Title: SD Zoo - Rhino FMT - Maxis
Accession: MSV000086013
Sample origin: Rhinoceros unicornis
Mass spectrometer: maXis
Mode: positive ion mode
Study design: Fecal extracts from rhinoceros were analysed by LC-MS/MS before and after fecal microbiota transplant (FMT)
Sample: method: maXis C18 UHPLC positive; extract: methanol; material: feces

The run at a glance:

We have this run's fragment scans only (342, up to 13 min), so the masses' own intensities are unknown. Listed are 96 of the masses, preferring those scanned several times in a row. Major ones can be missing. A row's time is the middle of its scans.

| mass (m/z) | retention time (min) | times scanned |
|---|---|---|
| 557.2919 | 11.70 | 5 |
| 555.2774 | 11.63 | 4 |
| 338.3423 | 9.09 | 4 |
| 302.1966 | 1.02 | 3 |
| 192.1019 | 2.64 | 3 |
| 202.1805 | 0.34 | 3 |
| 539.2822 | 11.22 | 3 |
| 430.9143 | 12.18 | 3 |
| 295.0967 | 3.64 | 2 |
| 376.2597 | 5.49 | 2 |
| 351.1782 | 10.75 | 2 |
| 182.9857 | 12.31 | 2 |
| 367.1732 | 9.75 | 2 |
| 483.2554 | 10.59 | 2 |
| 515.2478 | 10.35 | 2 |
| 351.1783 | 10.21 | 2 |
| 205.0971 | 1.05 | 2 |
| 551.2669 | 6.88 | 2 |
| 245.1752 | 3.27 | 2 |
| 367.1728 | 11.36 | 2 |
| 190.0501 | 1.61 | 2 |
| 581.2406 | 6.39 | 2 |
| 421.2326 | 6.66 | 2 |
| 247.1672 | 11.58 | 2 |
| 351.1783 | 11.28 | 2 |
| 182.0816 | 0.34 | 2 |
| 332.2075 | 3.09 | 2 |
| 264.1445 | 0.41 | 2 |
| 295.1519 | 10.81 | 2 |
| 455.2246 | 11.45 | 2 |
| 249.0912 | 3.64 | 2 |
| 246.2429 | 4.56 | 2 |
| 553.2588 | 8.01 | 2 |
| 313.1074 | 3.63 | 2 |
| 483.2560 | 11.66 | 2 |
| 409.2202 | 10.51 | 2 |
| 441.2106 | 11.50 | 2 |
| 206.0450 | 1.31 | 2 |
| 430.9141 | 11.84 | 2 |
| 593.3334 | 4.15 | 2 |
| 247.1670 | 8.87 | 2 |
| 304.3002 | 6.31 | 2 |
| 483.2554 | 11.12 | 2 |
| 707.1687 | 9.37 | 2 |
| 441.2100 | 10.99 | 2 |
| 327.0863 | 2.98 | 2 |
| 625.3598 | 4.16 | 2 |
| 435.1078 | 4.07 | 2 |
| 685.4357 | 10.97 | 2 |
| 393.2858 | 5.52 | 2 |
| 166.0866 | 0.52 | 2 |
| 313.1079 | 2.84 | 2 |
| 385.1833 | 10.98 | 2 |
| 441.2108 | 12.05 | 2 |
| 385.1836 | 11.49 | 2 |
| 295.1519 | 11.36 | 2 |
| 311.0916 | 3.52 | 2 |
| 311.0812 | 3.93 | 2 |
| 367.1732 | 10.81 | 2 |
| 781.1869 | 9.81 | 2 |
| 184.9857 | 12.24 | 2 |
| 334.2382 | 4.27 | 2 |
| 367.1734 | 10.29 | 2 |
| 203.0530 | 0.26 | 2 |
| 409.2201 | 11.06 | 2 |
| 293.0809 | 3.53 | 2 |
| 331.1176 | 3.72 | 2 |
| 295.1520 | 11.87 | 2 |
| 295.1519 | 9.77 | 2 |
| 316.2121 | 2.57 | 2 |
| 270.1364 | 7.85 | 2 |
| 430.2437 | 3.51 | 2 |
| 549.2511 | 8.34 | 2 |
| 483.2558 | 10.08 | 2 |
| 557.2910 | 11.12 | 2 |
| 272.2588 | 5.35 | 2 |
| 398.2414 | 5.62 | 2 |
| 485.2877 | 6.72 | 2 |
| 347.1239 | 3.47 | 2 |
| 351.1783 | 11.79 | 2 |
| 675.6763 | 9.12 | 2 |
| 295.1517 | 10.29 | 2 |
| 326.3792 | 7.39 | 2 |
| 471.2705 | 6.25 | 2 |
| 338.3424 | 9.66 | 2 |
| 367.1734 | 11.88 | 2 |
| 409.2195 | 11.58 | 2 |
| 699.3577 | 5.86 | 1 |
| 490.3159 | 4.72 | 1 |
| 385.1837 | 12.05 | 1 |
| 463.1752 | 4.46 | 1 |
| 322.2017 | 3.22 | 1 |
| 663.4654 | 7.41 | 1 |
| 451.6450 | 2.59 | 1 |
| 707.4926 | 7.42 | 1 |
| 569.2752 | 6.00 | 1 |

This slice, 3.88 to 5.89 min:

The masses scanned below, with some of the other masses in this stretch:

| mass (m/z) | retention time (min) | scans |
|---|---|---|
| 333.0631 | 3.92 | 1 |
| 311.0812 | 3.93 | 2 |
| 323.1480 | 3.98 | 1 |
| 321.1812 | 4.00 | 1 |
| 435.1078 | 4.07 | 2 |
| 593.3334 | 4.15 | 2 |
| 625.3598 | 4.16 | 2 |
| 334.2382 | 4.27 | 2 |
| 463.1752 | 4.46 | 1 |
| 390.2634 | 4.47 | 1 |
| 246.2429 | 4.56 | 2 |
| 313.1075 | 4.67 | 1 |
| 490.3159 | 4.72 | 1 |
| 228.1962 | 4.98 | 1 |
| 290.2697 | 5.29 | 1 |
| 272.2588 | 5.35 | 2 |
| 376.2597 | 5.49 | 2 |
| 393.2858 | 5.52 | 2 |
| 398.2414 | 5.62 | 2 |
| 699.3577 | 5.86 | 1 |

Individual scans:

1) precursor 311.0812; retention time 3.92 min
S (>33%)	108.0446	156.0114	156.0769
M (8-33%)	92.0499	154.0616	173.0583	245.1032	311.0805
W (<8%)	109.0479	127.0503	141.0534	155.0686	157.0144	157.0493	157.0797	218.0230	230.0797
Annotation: [M+H]+ of C12H14N4O4S, probably Sulfadimethoxine, COc1cc(NS(=O)(=O)c2ccc(N)cc2)nc(OC)n1. (p = 0.79). Likely class: Benzene and substituted derivatives.
Fragment ions:
  311.0805: precursor
  245.1032: C12H13N4O2+ loss of H2O2S
  218.0230: C6H8N3O4S+ loss of C6H7N
  156.0769: C6H10N3O2+ loss of C6H5NO2S
  156.0114: C6H6NO2S+ loss of C6H9N3O2
  154.0616: C6H8N3O2+ loss of C6H7NO2S
  127.0503: C5H7N2O2+ loss of C7H8N2O2S
  108.0446: C6H6NO+
  92.0499: C6H6N+
Candidates for C12H14N4O4S [M+H]+, with the chance of each:
  Sulfadimethoxine, COc1cc(NS(=O)(=O)c2ccc(N)cc2)nc(OC)n1: 79%
  sulphamoprine, COc1cc(OC)nc(NS(=O)(=O)c2ccc(N)cc2)n1: 9%
  Sulfadoxine, COc1ncnc(NS(=O)(=O)c2ccc(N)cc2)c1OC: 5%
  something else: 7%

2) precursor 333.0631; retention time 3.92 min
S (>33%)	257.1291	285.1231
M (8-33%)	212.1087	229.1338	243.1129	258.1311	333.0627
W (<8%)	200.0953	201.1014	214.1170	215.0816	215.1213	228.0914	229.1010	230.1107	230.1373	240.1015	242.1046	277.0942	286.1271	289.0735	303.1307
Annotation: Comes out with scan 1, and together they fit one molecule, C12H14N4O4S, as [M+H]+ there and [M+Na]+ here. That would make the ion C12H14N4NaO4S+.

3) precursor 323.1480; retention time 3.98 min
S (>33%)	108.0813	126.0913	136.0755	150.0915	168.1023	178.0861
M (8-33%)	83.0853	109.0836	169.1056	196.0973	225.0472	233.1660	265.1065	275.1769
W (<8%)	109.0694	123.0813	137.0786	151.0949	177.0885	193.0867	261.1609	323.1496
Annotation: Ion formula probably C15H24NaO6+. This spectrum alone may not be enough to confirm it. Much of the strong signal is not assigned to this ion.

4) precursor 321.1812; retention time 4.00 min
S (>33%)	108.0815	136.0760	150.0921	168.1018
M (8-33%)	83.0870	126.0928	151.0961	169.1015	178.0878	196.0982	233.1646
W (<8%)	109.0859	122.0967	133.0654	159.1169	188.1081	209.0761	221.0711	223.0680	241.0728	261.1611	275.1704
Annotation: Ion C17H25N2O4+, likely [M+H]+ of C17H24N2O4; structure open. (p = 0.88).
Fragment ions:
  261.1611: C15H21N2O2+ loss of C2H4O2
  233.1646: C14H21N2O+ loss of C3H4O3
  196.0982: C10H14NO3+ loss of C7H11NO
  188.1081: C12H14NO+ loss of C5H11NO3
  169.1015: C13H13+ loss of C4H12N2O4
  168.1018: C9H14NO2+ loss of C8H11NO2
  159.1169: C12H15+ loss of C5H10N2O4
  150.0921: C9H12NO+ loss of C8H13NO3
  136.0760: C8H10NO+ loss of C9H15NO3
  133.0654: C9H9O+ loss of C8H16N2O3
  122.0967: C8H12N+ loss of C9H13NO4
  108.0815: C7H10N+

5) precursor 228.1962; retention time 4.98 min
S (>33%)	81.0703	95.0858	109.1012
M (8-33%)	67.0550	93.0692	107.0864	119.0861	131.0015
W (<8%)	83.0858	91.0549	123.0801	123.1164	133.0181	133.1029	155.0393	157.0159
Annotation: The ion is C13H26NO2+. (p = 1.00).
Fragment ions:
  123.1164: C9H15+ loss of C4H11NO2
  123.0801: C8H11O+
  119.0861: C9H11+
  109.1012: C8H13+ loss of C5H13NO2
  107.0864: C8H11+
  95.0858: C7H11+ loss of C6H15NO2
  93.0692: C7H9+
  91.0549: C7H7+
  83.0858: C6H11+ loss of C7H15NO2
  81.0703: C6H9+ loss of C7H17NO2
  67.0550: C5H7+ loss of C8H19NO2

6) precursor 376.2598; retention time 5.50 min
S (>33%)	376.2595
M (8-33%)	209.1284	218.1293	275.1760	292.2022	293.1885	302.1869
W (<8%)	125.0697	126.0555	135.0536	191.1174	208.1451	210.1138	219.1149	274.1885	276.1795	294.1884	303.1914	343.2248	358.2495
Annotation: The ion is C21H34N3O3+. (p = 0.94). Likely class: Benzene and substituted derivatives.
Fragment ions:
  376.2595: precursor
  358.2495: C21H32N3O2+ loss of H2O
  302.1869: C17H24N3O2+ loss of C4H10O
  293.1885: C19H23N3+•
  292.2022: C16H26N3O2+ loss of C5H8O
  275.1760: C16H23N2O2+ loss of C5H11NO
  218.1293: C12H16N3O+ loss of C9H18O2
  210.1138: C11H16NO3+ loss of C10H18N2
  209.1284: C11H17N2O2+ loss of C10H17NO
  208.1451: C11H18N3O+ loss of C10H16O2
  126.0555: C6H8NO2+

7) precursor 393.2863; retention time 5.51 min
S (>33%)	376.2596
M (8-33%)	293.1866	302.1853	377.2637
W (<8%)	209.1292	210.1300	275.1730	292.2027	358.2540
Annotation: Tentatively CC(C)(C)C(=O)Nc1cc(NC(=O)C(C)(C)C)cc(NC(=O)C(C)(C)C)c1 (C21H33N3O3, [M+NH4]+). (p = 0.67).
Fragment ions:
  376.2596: C21H34N3O3+ loss of NH3
  293.1866: C16H25N2O3+ loss of C5H12N2
  292.2027: C16H26N3O2+ loss of C5H11NO
Candidates for C21H33N3O3 [M+NH4]+, with the chance of each:
  CC(C)(C)C(=O)Nc1cc(NC(=O)C(C)(C)C)cc(NC(=O)C(C)(C)C)c1: 67%
  N-[3,5-bis(2-methylbutanoylamino)phenyl]-2-methylbutanamide, CCC(C)C(=O)Nc1cc(NC(=O)C(C)CC)cc(NC(=O)C(C)CC)c1: 5%
  something else: 28%

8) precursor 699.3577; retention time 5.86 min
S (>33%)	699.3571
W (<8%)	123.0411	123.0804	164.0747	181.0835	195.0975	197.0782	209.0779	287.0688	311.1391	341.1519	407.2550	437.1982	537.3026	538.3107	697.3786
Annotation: Formula C38H44F2N8O3 ([M+H]+), rings plus double bonds: 20. No structure assigned.
Fragment ions:
  699.3571: precursor
  195.0975: C12H13F2+
  123.0804: C8H11O+

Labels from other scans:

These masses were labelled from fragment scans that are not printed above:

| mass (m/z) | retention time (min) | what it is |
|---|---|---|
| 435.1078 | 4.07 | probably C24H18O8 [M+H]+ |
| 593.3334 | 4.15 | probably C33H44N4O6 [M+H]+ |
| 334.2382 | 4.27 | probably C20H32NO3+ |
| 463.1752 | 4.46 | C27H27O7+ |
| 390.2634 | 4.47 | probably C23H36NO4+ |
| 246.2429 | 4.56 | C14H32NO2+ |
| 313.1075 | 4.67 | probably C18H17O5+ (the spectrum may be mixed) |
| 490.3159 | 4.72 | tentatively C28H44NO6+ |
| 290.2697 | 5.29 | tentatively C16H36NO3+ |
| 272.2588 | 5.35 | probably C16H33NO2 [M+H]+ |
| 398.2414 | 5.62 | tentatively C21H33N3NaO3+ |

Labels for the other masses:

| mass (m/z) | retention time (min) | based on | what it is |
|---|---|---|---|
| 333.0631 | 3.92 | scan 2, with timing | probably [M+Na]+ of the molecule that gives 311.0812 (likely Sulfadimethoxine), often an added standard |
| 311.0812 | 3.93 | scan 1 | likely Sulfadimethoxine, C12H14N4O4S [M+H]+, often an added standard |
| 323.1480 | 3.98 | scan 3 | tentatively C15H24NaO6+ (the spectrum may be mixed) |
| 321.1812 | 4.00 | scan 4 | probably C17H24N2O4 [M+H]+ |
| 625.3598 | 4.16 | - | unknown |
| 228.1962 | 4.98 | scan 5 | C13H26NO2+ |
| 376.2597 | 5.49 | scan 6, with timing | probably [M+H]+ of the molecule that gives 393.2858 (C21H33N3O3), usually a lab contaminant |
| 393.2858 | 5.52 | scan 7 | tentatively CC(C)(C)C(=O)Nc1cc(NC(=O)C(C)(C)C)cc(NC(=O)C(C)(C)C)c1, C21H33N3O3 [M+NH4]+, usually a lab contaminant |
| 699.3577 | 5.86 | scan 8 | probably C38H44F2N8O3 [M+H]+ |

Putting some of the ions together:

- At 3.93 min, 2 masses probably come from one molecule, likely Sulfadimethoxine (C12H14N4O4S), often an added standard: 311.0812 [M+H]+ and 333.0631 [M+Na]+.
- At 5.52 min, 2 masses probably come from one molecule, tentatively CC(C)(C)C(=O)Nc1cc(NC(=O)C(C)(C)C)cc(NC(=O)C(C)(C)C)c1 (C21H33N3O3), usually a lab contaminant: 393.2858 [M+NH4]+ and 376.2597 [M+H]+.